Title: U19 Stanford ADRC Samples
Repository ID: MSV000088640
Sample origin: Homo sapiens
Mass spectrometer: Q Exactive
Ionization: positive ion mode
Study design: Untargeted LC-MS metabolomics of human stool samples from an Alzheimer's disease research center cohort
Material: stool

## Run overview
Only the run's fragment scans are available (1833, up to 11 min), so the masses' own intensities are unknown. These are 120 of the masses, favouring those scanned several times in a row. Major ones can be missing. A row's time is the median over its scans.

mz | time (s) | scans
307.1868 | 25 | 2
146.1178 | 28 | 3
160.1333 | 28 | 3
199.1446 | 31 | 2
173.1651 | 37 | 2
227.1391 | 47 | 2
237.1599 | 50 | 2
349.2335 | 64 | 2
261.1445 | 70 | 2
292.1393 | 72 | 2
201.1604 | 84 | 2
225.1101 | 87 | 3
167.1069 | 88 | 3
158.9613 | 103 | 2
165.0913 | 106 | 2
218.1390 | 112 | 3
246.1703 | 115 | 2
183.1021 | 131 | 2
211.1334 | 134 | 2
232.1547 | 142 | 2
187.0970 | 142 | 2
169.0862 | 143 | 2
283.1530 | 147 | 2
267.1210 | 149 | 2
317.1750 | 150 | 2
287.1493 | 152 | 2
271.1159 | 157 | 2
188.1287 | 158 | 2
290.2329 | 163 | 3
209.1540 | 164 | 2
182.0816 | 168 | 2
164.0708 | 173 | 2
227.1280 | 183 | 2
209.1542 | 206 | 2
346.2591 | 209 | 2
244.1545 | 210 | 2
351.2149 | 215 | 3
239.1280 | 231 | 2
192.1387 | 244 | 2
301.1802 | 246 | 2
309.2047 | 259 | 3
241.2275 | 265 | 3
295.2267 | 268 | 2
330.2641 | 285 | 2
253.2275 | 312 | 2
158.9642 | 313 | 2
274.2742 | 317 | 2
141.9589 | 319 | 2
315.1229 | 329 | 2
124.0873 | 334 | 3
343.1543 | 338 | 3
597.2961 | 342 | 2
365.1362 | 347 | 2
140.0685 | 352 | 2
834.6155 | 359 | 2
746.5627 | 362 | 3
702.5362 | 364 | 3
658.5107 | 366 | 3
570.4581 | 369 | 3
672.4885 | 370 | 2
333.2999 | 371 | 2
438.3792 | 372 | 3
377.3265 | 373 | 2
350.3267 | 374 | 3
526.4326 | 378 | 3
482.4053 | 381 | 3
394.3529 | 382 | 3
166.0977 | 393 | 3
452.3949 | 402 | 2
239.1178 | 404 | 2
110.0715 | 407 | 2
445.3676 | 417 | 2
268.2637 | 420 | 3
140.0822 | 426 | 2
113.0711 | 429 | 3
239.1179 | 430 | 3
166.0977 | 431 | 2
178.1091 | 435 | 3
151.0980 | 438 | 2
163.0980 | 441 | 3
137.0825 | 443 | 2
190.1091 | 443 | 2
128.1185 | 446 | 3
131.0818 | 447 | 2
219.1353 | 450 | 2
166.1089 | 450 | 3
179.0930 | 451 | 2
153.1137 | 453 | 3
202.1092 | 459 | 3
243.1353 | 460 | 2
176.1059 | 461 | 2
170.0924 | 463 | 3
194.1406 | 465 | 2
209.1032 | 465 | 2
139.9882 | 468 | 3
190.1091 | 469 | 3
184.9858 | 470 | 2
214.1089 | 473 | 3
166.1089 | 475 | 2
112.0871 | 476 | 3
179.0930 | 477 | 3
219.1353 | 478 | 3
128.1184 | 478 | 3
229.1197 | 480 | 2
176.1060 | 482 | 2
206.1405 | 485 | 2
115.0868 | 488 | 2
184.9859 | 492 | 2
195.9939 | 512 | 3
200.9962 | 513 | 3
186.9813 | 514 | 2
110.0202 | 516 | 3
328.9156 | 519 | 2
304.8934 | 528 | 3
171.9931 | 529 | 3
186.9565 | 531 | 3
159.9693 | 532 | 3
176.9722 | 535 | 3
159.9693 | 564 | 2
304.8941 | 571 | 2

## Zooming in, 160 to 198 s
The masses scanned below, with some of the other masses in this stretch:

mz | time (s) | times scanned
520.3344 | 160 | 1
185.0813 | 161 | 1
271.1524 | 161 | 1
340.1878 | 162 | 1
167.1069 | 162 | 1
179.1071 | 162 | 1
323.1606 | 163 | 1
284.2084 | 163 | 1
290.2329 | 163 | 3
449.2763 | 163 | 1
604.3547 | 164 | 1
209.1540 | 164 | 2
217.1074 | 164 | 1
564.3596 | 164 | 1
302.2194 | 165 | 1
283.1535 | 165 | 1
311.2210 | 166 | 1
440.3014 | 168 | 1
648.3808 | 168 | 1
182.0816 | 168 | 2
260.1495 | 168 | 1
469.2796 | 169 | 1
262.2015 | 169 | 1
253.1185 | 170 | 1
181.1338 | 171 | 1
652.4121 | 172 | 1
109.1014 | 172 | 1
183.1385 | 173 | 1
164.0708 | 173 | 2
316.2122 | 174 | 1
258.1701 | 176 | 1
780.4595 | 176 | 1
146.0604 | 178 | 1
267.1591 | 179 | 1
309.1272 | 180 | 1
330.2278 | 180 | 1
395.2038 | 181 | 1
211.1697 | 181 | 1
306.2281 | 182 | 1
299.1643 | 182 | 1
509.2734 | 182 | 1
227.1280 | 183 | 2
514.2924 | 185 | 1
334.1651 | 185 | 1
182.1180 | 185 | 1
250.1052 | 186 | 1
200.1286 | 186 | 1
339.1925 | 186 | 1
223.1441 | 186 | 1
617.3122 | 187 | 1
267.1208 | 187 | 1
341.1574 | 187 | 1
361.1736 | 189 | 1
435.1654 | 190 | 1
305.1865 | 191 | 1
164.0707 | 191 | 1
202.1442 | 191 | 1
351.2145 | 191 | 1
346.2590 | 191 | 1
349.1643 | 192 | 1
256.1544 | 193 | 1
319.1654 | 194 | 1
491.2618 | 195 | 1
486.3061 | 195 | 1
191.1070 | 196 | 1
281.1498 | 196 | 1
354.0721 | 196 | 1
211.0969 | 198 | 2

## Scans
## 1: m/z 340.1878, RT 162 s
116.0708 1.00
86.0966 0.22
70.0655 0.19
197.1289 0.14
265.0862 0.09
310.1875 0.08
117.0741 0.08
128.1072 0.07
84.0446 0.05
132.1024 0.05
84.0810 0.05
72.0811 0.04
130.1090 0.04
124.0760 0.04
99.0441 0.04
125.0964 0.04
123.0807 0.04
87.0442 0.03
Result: [M+H]+ of C16H25N3O5; a weak lead is CCC(C)C(NC(=O)C1CCC(=O)N1)C(=O)N1CCCC1C(=O)O or something close to it. (p = 0.55).
Assigned peaks:
  m/z 197.1289 C10H17N2O2+ loss of C6H9NO3
  m/z 132.1024 C6H14NO2+
  m/z 128.1072 C7H14NO+
  m/z 116.0708 C5H10NO2+
  m/z 86.0966 C5H12N+
  m/z 84.0810 C5H10N+
  m/z 84.0446 C4H6NO+
  m/z 72.0811 C4H10N+
  m/z 70.0655 C4H8N+

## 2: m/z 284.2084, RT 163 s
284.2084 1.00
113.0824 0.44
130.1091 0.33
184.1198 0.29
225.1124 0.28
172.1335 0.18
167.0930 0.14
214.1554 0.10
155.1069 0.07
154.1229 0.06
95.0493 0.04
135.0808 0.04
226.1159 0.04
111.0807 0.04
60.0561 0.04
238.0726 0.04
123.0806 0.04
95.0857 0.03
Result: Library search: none. Formula candidates: C13H26N5O2+, score 0.18. Low-mass fragments fit 167.0930 C7H11N4O+, 113.0824 C4H9N4+, 95.0857 C7H11+.

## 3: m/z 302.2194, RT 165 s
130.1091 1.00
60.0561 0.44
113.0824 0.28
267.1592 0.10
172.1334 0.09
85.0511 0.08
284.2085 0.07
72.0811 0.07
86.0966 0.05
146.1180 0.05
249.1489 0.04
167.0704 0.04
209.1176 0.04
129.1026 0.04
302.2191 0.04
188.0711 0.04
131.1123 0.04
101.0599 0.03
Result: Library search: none. Formula candidates: C13H28N5O3+, score 0.84. If right, neutral C13H27N5O3, [M+H]+. Under C13H28N5O3+: assigned ions: 284.2085 C13H26N5O2+, 172.1334 C9H18NO2+, 146.1180 C7H16NO2+, 129.1026 C6H13N2O+, 113.0824 C4H9N4+, 86.0966 C5H12N+, 72.0811 C4H10N+.

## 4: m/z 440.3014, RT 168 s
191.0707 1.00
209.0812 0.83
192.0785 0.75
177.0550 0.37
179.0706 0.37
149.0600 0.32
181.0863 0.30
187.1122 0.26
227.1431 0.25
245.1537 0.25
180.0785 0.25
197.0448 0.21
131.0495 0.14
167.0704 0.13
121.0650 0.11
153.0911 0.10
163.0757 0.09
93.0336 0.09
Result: Tentative composition C24H42NO6+. (p = 0.87).
Assigned peaks:
  m/z 227.1431 C16H19O+
  m/z 209.0812 C11H13O4+
  m/z 197.0448 C9H9O5+
  m/z 192.0785 C11H12O3+•
  m/z 191.0707 C11H11O3+
  m/z 187.1122 C13H15O+
  m/z 181.0863 C10H13O3+
  m/z 180.0785 C10H12O3+•
  m/z 179.0706 C10H11O3+
  m/z 177.0550 C10H9O3+
  m/z 167.0704 C9H11O3+
  m/z 163.0757 C10H11O2+
  m/z 153.0911 C9H13O2+
  m/z 149.0600 C9H9O2+
  m/z 131.0495 C9H7O+
  m/z 121.0650 C8H9O+
  m/z 93.0336 C6H5O+

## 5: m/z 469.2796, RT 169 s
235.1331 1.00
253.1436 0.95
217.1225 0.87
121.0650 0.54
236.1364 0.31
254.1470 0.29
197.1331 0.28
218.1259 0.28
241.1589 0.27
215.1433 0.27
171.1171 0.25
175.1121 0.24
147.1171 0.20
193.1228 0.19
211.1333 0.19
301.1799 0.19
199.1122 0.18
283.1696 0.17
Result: Tentative composition C25H41O8+. This scan alone may not settle the call. (p = 0.71).
Candidates for C25H40O8 [M+H]+, with the chance of each:
  CCC(CC)(OC)C(=O)OC1CC(O)C=C2C=CC(C)C(CCC(O)CC(O)CC(=O)O)C21: 0.13
  not listed: 0.87
Assigned peaks:
  m/z 253.1436 C14H21O4+
  m/z 241.1589 C17H21O+
  m/z 235.1331 C14H19O3+
  m/z 217.1225 C14H17O2+
  m/z 215.1433 C15H19O+
  m/z 211.1333 C12H19O3+
  m/z 199.1122 C14H15O+
  m/z 197.1331 C15H17+
  m/z 193.1228 C12H17O2+
  m/z 175.1121 C12H15O+
  m/z 171.1171 C13H15+
  m/z 147.1171 C11H15+
  m/z 121.0650 C8H9O+

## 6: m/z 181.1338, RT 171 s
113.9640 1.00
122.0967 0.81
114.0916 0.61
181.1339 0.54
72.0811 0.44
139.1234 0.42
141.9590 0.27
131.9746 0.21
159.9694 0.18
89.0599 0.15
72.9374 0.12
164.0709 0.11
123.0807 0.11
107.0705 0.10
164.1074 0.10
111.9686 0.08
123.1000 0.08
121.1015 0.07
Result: Likely formula C10H16N2O ([M+H]+, ion C10H17N2O+). (p = 0.99).
Candidates for C10H16N2O [M+H]+, with the chance of each:
  CC(=O)NCCCCn1cccc1 (in silico): 0.18
  not listed: 0.82
Assigned peaks:
  m/z 181.1339 C10H17N2O+ precursor
  m/z 164.1074 C10H14NO+ loss of NH3
  m/z 139.1234 C8H15N2+ loss of C2H2O
  m/z 123.0807 C8H11O+ loss of C2H6N2
  m/z 122.0967 C8H12N+ loss of C2H5NO
  m/z 121.1015 C9H13+ loss of CH4N2O
  m/z 114.0916 C6H12NO+ loss of C4H5N
  m/z 72.0811 C4H10N+ loss of C6H7NO

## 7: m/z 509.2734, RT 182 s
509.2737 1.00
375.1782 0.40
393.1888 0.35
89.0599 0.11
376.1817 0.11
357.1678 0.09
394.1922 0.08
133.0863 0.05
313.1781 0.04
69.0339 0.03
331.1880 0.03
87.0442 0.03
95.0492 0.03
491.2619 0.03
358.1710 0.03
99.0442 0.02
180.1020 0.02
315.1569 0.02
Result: Tentative composition C25H42NaO9+. (p = 0.60).
Candidates for C25H42O9 [M+Na]+, with the chance of each:
  CCC(C)(C)C(=O)OC1CC(C)(O)C(O)C2=CC(O)C(C)C(CCC(O)CC(O)CC(=O)O)C21: 0.22
  not listed: 0.78
Assigned peaks:
  m/z 509.2737 C25H42NaO9+ precursor
  m/z 491.2619 C25H40NaO8+ loss of H2O
  m/z 393.1888 C19H30NaO7+ loss of C6H12O2
  m/z 375.1782 C19H28NaO6+ loss of C6H14O3
  m/z 331.1880 C18H28NaO4+ loss of C7H14O5
  m/z 315.1569 C17H24NaO4+ loss of C8H18O5
  m/z 313.1781 C18H26NaO3+ loss of C7H16O6
  m/z 133.0863 C6H13O3+
  m/z 99.0442 C5H7O2+
  m/z 95.0492 C6H7O+
  m/z 89.0599 C4H9O2+
  m/z 87.0442 C4H7O2+
  m/z 69.0339 C4H5O+

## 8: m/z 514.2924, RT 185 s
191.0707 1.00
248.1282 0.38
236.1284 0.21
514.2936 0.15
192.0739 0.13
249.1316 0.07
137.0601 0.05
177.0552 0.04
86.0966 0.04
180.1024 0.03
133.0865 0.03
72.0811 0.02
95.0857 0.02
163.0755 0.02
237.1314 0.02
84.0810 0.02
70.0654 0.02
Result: Tentative composition C28H40N3O6+. (p = 0.58).
Assigned peaks:
  m/z 514.2936 C28H40N3O6+ precursor
  m/z 248.1282 C14H18NO3+
  m/z 236.1284 C13H18NO3+
  m/z 191.0707 C11H11O3+
  m/z 137.0601 C8H9O2+

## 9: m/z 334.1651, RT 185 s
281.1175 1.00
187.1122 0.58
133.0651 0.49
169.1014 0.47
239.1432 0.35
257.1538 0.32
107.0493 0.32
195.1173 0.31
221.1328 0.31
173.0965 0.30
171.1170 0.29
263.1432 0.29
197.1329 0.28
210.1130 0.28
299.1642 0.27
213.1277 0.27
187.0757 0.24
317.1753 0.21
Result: Ion formula C18H24NO5+; adduct and structure open. (p = 0.99).
Assigned peaks:
  m/z 281.1175 C18H17O3+ loss of 2 H2O + NH3
  m/z 257.1538 C17H21O2+ loss of CH3NO3
  m/z 239.1432 C17H19O+ loss of CH5NO4
  m/z 221.1328 C17H17+
  m/z 213.1277 C15H17O+ loss of C3H7NO4
  m/z 210.1130 C11H16NO3+ loss of C7H8O2
  m/z 197.1329 C15H17+ loss of C3H7NO5
  m/z 195.1173 C15H15+ loss of C3H9NO5
  m/z 187.1122 C13H15O+ loss of C5H9NO4
  m/z 187.0757 C12H11O2+ loss of C6H13NO3
  m/z 173.0965 C12H13O+ loss of C6H11NO4
  m/z 171.1170 C13H15+ loss of C5H9NO5
  m/z 169.1014 C13H13+ loss of C5H11NO5
  m/z 133.0651 C9H9O+
  m/z 107.0493 C7H7O+

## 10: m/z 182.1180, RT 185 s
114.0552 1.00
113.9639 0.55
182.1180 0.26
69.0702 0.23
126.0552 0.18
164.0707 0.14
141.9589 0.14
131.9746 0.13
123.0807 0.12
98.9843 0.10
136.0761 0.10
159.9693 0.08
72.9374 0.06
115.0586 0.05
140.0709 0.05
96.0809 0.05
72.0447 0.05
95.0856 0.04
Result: Likely formula C10H15NO2 ([M+H]+, ion C10H16NO2+). (p = 0.87).
Assigned peaks:
  m/z 182.1180 C10H16NO2+ precursor
  m/z 140.0709 C7H10NO2+ loss of C3H6
  m/z 136.0761 C8H10NO+ loss of C2H6O
  m/z 126.0552 C6H8NO2+ loss of C4H8
  m/z 123.0807 C8H11O+ loss of C2H5NO
  m/z 114.0552 C5H8NO2+ loss of C5H8
  m/z 96.0809 C6H10N+ loss of C4H6O2
  m/z 95.0856 C7H11+ loss of C3H5NO2
  m/z 72.0447 C3H6NO+ loss of C7H10O
  m/z 69.0702 C5H9+ loss of C5H7NO2

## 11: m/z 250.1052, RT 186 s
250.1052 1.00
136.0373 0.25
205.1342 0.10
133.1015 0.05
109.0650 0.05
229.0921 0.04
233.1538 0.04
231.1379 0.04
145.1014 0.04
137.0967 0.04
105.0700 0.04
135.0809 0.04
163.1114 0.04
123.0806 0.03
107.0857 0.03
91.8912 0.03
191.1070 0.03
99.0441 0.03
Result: Tentative composition C11H17NNaO4+. (p = 0.61).
Assigned peaks:
  m/z 250.1052 C11H17NNaO4+ precursor
  m/z 163.1114 C11H15O+ loss of H2NNaO3
  m/z 137.0967 C9H13O+ loss of C2H4NNaO3
  m/z 136.0373 C5H7NNaO2+ loss of C6H10O2
  m/z 135.0809 C9H11O+ loss of C2H6NNaO3
  m/z 133.1015 C10H13+ loss of CH4NNaO4
  m/z 123.0806 C8H11O+ loss of C3H6NNaO3
  m/z 109.0650 C7H9O+ loss of C4H8NNaO3
  m/z 107.0857 C8H11+ loss of C3H6NNaO4
  m/z 105.0700 C8H9+ loss of C3H8NNaO4
  m/z 99.0441 C5H7O2+ loss of C6H10NNaO2

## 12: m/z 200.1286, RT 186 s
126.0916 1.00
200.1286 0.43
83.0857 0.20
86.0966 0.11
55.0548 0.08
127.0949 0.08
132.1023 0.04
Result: Likely formula C10H17NO3 ([M+H]+, ion C10H18NO3+). (p = 0.96).
Assigned peaks:
  m/z 200.1286 C10H18NO3+ precursor
  m/z 126.0916 C7H12NO+ loss of C3H6O2
  m/z 86.0966 C5H12N+ loss of C5H6O3
  m/z 83.0857 C6H11+ loss of C4H7NO3
  m/z 55.0548 C4H7+ loss of C6H11NO3

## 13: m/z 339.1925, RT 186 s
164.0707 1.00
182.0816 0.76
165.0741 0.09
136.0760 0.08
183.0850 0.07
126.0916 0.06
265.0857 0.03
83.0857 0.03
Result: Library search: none. Formula candidates: C17H27N2O5+, score 0.26. Low-mass fragments fit 136.0760 C8H10NO+, 126.0916 C7H12NO+.

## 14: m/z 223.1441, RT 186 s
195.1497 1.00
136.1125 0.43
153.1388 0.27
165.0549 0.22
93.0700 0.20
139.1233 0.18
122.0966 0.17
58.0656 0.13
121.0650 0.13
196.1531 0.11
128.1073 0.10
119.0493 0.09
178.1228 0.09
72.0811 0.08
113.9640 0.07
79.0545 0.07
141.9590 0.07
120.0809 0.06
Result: Tentative composition C12H19N2O2+. This scan alone may not settle the call. (p = 0.80).
Assigned peaks:
  m/z 195.1497 C11H19N2O+ loss of CO
  m/z 178.1228 C11H16NO+ loss of CH3NO
  m/z 153.1388 C9H17N2+ loss of C3H2O2
  m/z 139.1233 C8H15N2+ loss of C4H4O2
  m/z 136.1125 C9H14N+ loss of C3H5NO2
  m/z 128.1073 C7H14NO+ loss of C5H5NO
  m/z 122.0966 C8H12N+ loss of C4H7NO2
  m/z 121.0650 C8H9O+ loss of C4H10N2O
  m/z 120.0809 C8H10N+ loss of C4H9NO2
  m/z 119.0493 C8H7O+ loss of C4H12N2O
  m/z 93.0700 C7H9+ loss of C5H10N2O2
  m/z 79.0545 C6H7+ loss of C6H12N2O2
  m/z 72.0811 C4H10N+ loss of C8H9NO2
  m/z 58.0656 C3H8N+ loss of C9H11NO2

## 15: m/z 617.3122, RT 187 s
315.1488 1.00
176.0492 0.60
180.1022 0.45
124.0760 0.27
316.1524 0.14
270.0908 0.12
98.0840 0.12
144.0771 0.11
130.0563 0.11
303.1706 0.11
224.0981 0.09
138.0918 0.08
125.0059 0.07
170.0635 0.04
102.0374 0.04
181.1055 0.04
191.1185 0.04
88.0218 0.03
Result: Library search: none. No confident formula. Low-mass fragments fit 138.0918 C8H12NO+, 124.0760 C7H10NO+.

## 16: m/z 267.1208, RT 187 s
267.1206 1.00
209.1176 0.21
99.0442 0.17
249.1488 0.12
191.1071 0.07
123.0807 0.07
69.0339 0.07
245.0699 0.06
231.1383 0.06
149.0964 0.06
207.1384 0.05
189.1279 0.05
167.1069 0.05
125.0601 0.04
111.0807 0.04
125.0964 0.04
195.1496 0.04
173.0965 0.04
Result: Likely formula C12H20O5 ([M+Na]+, ion C12H20NaO5+). (p = 0.85).
Assigned peaks:
  m/z 267.1206 C12H20NaO5+ precursor
  m/z 209.1176 C12H17O3+
  m/z 191.1071 C12H15O2+
  m/z 173.0965 C12H13O+
  m/z 167.1069 C10H15O2+ loss of C2H5NaO3
  m/z 149.0964 C10H13O+
  m/z 125.0964 C8H13O+ loss of C4H7NaO4
  m/z 125.0601 C7H9O2+ loss of C5H11NaO3
  m/z 123.0807 C8H11O+ loss of C4H9NaO4
  m/z 111.0807 C7H11O+ loss of C5H9NaO4
  m/z 99.0442 C5H7O2+ loss of C7H13NaO3
  m/z 69.0339 C4H5O+ loss of C8H15NaO4

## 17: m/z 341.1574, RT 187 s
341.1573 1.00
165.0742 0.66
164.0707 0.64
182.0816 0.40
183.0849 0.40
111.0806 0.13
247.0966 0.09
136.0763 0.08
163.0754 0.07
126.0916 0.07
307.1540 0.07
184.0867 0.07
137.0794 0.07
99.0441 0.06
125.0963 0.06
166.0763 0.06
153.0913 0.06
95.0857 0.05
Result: Tentative composition C15H26NaO7+. Another ion of the same compound would help confirm this.

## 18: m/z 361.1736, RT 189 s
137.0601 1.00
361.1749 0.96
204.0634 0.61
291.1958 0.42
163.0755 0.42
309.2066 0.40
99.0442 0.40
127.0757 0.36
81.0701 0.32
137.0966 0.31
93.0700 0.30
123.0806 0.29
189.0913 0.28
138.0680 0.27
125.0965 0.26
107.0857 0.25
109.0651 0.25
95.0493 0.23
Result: Tentative composition C17H26N2NaO5+. Another ion of the same compound would help confirm this. (p = 0.53).
Assigned peaks:
  m/z 361.1749 C17H26N2NaO5+ precursor
  m/z 204.0634 C9H11NNaO3+ loss of C8H15NO2
  m/z 189.0913 C12H13O2+ loss of C5H13N2NaO3
  m/z 163.0755 C10H11O2+ loss of C7H15N2NaO3
  m/z 138.0680 C8H10O2+•
  m/z 137.0966 C9H13O+
  m/z 137.0601 C8H9O2+
  m/z 127.0757 C7H11O2+
  m/z 125.0965 C8H13O+
  m/z 123.0806 C8H11O+
  m/z 109.0651 C7H9O+
  m/z 107.0857 C8H11+
  m/z 99.0442 C5H7O2+
  m/z 95.0493 C6H7O+
  m/z 93.0700 C7H9+
  m/z 81.0701 C6H9+

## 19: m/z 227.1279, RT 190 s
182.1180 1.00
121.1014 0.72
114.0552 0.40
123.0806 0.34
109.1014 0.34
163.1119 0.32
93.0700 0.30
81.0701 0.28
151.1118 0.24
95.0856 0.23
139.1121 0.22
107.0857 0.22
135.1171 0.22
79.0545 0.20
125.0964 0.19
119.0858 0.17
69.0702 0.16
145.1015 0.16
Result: Likely formula C12H18O4 ([M+H]+, ion C12H19O4+). (p = 0.82).
Assigned peaks:
  m/z 163.1119 C11H15O+ loss of CH2O2 + H2O
  m/z 151.1118 C10H15O+ loss of C2H4O3
  m/z 145.1015 C11H13+
  m/z 139.1121 C9H15O+ loss of C3H4O3
  m/z 135.1171 C10H15+ loss of C2H4O4
  m/z 125.0964 C8H13O+ loss of C4H6O3
  m/z 123.0806 C8H11O+ loss of C4H8O3
  m/z 121.1014 C9H13+ loss of C3H6O4
  m/z 119.0858 C9H11+ loss of C3H8O4
  m/z 109.1014 C8H13+ loss of C4H6O4
  m/z 107.0857 C8H11+ loss of C4H8O4
  m/z 95.0856 C7H11+ loss of C5H8O4
  m/z 93.0700 C7H9+ loss of C5H10O4
  m/z 81.0701 C6H9+ loss of C6H10O4
  m/z 79.0545 C6H7+ loss of C6H12O4
  m/z 69.0702 C5H9+ loss of C7H10O4

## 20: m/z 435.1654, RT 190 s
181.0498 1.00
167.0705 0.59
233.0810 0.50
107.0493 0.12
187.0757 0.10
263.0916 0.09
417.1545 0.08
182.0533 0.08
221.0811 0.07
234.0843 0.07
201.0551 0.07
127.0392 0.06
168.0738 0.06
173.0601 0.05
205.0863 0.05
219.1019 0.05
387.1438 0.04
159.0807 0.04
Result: Likely formula C22H26O9 ([M+H]+, ion C22H27O9+). (p = 0.98). Likely class: Furanoid lignans.
Candidates for C22H26O9 [M+H]+, with the chance of each:
  Ciwujiatone, COc1cc(C(=O)C2COC(c3cc(OC)c(O)c(OC)c3)C2CO)cc(OC)c1O: 0.45
  COc1cc(C2OCC3C2COC3(O)c2cc(OC)c(O)c(OC)c2)cc(OC)c1O (in silico): 0.03
  not listed: 0.52
Assigned peaks:
  m/z 417.1545 C22H25O8+ loss of H2O
  m/z 387.1438 C21H23O7+ loss of CH4O2
  m/z 263.0916 C14H15O5+ loss of C8H12O4
  m/z 233.0810 C13H13O4+
  m/z 221.0811 C12H13O4+
  m/z 219.1019 C13H15O3+
  m/z 205.0863 C12H13O3+
  m/z 201.0551 C12H9O3+
  m/z 187.0757 C12H11O2+
  m/z 181.0498 C9H9O4+
  m/z 173.0601 C11H9O2+
  m/z 167.0705 C9H11O3+
  m/z 127.0392 C6H7O3+
  m/z 107.0493 C7H7O+

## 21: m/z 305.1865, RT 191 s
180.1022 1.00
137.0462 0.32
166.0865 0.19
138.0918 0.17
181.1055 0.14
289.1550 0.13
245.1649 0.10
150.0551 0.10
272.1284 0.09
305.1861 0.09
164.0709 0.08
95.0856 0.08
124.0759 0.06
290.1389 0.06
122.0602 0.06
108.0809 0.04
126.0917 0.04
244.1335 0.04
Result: Ion formula C17H25N2O3+; adduct and structure open. (p = 0.98).
Assigned peaks:
  m/z 305.1861 C17H25N2O3+ precursor
  m/z 289.1550 C16H21N2O3+ loss of CH4
  m/z 245.1649 C15H21N2O+ loss of C2H4O2
  m/z 180.1022 C10H14NO2+ loss of C7H11NO
  m/z 166.0865 C9H12NO2+ loss of C8H13NO
  m/z 164.0709 C9H10NO2+ loss of C8H15NO
  m/z 150.0551 C8H8NO2+ loss of C9H17NO
  m/z 138.0918 C8H12NO+ loss of C9H13NO2
  m/z 124.0759 C7H10NO+ loss of C10H15NO2
  m/z 122.0602 C7H8NO+ loss of C10H17NO2
  m/z 108.0809 C7H10N+ loss of C10H15NO3
  m/z 95.0856 C7H11+

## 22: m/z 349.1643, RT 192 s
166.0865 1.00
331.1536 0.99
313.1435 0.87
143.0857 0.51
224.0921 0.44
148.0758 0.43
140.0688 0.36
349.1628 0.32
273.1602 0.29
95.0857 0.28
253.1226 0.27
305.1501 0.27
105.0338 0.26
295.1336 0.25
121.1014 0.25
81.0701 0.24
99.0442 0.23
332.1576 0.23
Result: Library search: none. No confident formula. Precursor loses H2O to 331.1536, 2 H2O to 313.1435, 3 H2O to 295.1336. Low-mass fragments fit 143.0857 C11H11+, 121.1014 C9H13+, 99.0442 C5H7O2+, 95.0857 C7H11+, 81.0701 C6H9+.

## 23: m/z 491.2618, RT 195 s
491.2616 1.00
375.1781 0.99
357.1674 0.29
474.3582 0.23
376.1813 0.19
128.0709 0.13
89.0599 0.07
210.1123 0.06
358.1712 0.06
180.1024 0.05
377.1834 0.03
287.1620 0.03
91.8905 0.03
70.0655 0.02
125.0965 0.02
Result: Likely formula C25H40O8 ([M+Na]+, ion C25H40NaO8+). (p = 0.94).
Assigned peaks:
  m/z 491.2616 C25H40NaO8+ precursor
  m/z 375.1781 C19H28NaO6+ loss of C6H12O2
  m/z 357.1674 C19H26NaO5+ loss of C6H14O3
  m/z 89.0599 C4H9O2+

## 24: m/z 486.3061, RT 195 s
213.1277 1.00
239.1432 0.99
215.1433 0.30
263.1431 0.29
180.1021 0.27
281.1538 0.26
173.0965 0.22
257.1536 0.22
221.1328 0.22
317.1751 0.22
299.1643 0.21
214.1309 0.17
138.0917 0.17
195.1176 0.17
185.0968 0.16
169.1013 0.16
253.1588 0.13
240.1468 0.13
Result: Elutes with scan 23, and together they fit one molecule, C25H40O8, as [M+Na]+ there and [M+NH4]+ here. That would make the ion C25H44NO8+.
Assigned peaks:
  m/z 263.1431 C19H19O+
  m/z 257.1536 C17H21O2+
  m/z 253.1588 C18H21O+
  m/z 239.1432 C17H19O+
  m/z 221.1328 C17H17+
  m/z 215.1433 C15H19O+
  m/z 213.1277 C15H17O+
  m/z 195.1176 C15H15+
  m/z 185.0968 C13H13O+
  m/z 180.1021 C10H14NO2+
  m/z 173.0965 C12H13O+
  m/z 169.1013 C13H13+

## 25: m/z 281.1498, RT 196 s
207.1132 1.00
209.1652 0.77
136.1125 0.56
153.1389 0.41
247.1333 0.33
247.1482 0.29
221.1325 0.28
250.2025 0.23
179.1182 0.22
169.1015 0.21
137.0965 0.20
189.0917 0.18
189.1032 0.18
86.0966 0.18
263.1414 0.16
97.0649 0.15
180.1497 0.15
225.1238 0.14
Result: Tentative composition C14H21N2O4+. This scan alone may not settle the call. (p = 0.70).
Assigned peaks:
  m/z 225.1238 C11H17N2O3+ loss of C3H4O
  m/z 209.1652 C12H21N2O+ loss of C2O3
  m/z 207.1132 C11H15N2O2+ loss of C3H6O2
  m/z 189.1032 C11H13N2O+ loss of C3H8O3
  m/z 189.0917 C12H13O2+ loss of C2H8N2O2
  m/z 179.1182 C10H15N2O+ loss of C4H6O3
  m/z 169.1015 C13H13+
  m/z 153.1389 C9H17N2+ loss of C5H4O4
  m/z 137.0965 C9H13O+ loss of C5H8N2O3
  m/z 136.1125 C9H14N+ loss of C5H7NO4
  m/z 97.0649 C6H9O+ loss of C8H12N2O3
  m/z 86.0966 C5H12N+ loss of C9H9NO4

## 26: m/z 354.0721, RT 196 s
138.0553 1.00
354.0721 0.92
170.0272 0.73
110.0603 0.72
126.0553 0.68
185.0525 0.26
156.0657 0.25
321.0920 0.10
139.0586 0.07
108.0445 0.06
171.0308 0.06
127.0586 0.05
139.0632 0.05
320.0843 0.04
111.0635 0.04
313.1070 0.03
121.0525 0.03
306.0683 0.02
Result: [M+H]+ of C15H13F2N3O3S. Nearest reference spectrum 4'-O-Demethyl pantoprazole sulfide, COc1c(CSc2nc3ccc(OC(F)F)cc3[nH]2)[nH]ccc1=O; the fit is partial, so an isomer is as likely.
Assigned peaks:
  m/z 354.0721 C15H14F2N3O3S+ precursor
  m/z 320.0843 C15H12F2N3O3+ loss of H2S
  m/z 306.0683 C14H10F2N3O3+ loss of CH4S
  m/z 185.0525 C8H7F2N2O+ loss of C7H7NO2S
  m/z 170.0272 C7H8NO2S+ loss of C8H6F2N2O
  m/z 138.0553 C7H8NO2+
  m/z 126.0553 C6H8NO2+
  m/z 110.0603 C6H8NO+
  m/z 108.0445 C6H6NO+

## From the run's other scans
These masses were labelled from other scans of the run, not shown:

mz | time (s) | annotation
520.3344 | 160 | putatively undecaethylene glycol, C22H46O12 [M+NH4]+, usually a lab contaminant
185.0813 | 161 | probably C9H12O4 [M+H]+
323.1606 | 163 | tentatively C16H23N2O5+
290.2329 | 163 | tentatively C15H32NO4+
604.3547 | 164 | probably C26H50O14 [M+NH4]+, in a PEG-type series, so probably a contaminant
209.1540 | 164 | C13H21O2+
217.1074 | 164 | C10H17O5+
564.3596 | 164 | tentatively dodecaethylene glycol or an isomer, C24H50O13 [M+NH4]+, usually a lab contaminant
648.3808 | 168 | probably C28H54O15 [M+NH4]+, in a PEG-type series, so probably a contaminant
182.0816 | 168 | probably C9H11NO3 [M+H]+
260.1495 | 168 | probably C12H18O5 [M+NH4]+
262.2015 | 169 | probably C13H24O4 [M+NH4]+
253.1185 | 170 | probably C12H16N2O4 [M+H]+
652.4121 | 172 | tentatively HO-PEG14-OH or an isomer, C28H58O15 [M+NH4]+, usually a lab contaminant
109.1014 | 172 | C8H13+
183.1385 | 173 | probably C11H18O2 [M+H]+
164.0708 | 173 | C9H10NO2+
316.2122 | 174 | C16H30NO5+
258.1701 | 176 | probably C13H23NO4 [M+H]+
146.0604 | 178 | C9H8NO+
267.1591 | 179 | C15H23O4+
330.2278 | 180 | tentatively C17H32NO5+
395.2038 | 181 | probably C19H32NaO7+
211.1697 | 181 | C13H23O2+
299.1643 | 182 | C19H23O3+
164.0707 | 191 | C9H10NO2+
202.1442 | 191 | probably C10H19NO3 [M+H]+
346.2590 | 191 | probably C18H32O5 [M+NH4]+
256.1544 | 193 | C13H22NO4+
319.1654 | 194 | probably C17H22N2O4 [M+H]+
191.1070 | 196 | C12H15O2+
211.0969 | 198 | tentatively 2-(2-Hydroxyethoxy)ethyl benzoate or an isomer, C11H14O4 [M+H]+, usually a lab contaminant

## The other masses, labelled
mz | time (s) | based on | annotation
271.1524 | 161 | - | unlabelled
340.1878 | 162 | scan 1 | tentatively CCC(C)C(NC(=O)C1CCC(=O)N1)C(=O)N1CCCC1C(=O)O or an isomer, C16H25N3O5 [M+H]+
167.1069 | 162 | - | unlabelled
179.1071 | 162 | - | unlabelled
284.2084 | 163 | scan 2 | unlabelled
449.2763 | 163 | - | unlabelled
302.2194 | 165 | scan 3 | unlabelled
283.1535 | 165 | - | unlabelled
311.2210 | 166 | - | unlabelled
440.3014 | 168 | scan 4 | tentatively C24H42NO6+
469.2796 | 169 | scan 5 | tentatively C25H41O8+
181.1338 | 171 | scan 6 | probably C10H16N2O [M+H]+
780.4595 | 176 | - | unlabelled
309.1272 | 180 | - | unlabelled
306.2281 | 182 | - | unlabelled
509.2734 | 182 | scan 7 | tentatively C25H42NaO9+
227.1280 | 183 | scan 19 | probably C12H18O4 [M+H]+
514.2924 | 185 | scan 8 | tentatively C28H40N3O6+
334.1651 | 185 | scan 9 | C18H24NO5+
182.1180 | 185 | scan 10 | probably C10H15NO2 [M+H]+
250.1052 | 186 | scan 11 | tentatively C11H17NNaO4+
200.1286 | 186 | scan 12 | probably C10H17NO3 [M+H]+
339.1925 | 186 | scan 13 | unlabelled
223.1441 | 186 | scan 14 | tentatively C12H19N2O2+
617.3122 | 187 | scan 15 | unlabelled
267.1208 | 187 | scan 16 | probably C12H20O5 [M+Na]+
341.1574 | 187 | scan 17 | tentatively C15H26NaO7+
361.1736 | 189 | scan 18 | tentatively C17H26N2NaO5+
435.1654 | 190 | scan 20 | probably C22H26O9 [M+H]+
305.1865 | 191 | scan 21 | C17H25N2O3+
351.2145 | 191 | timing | probably [M+Na]+ of the molecule that gives 346.2590 (C18H32O5)
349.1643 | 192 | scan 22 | unlabelled
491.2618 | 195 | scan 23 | probably C25H40O8 [M+Na]+
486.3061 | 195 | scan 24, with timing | probably [M+NH4]+ of the molecule that gives 491.2618 (C25H40O8)
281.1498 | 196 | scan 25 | tentatively C14H21N2O4+
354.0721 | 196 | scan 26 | tentatively 4'-O-Demethyl pantoprazole sulfide or an isomer, C15H13F2N3O3S [M+H]+

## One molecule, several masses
- At 191 s, 2 masses probably come from one molecule, C18H32O5: 346.2590 [M+NH4]+ and 351.2145 [M+Na]+.
- At 195 s, 2 masses probably come from one molecule, C25H40O8: 491.2618 [M+Na]+ and 486.3061 [M+NH4]+.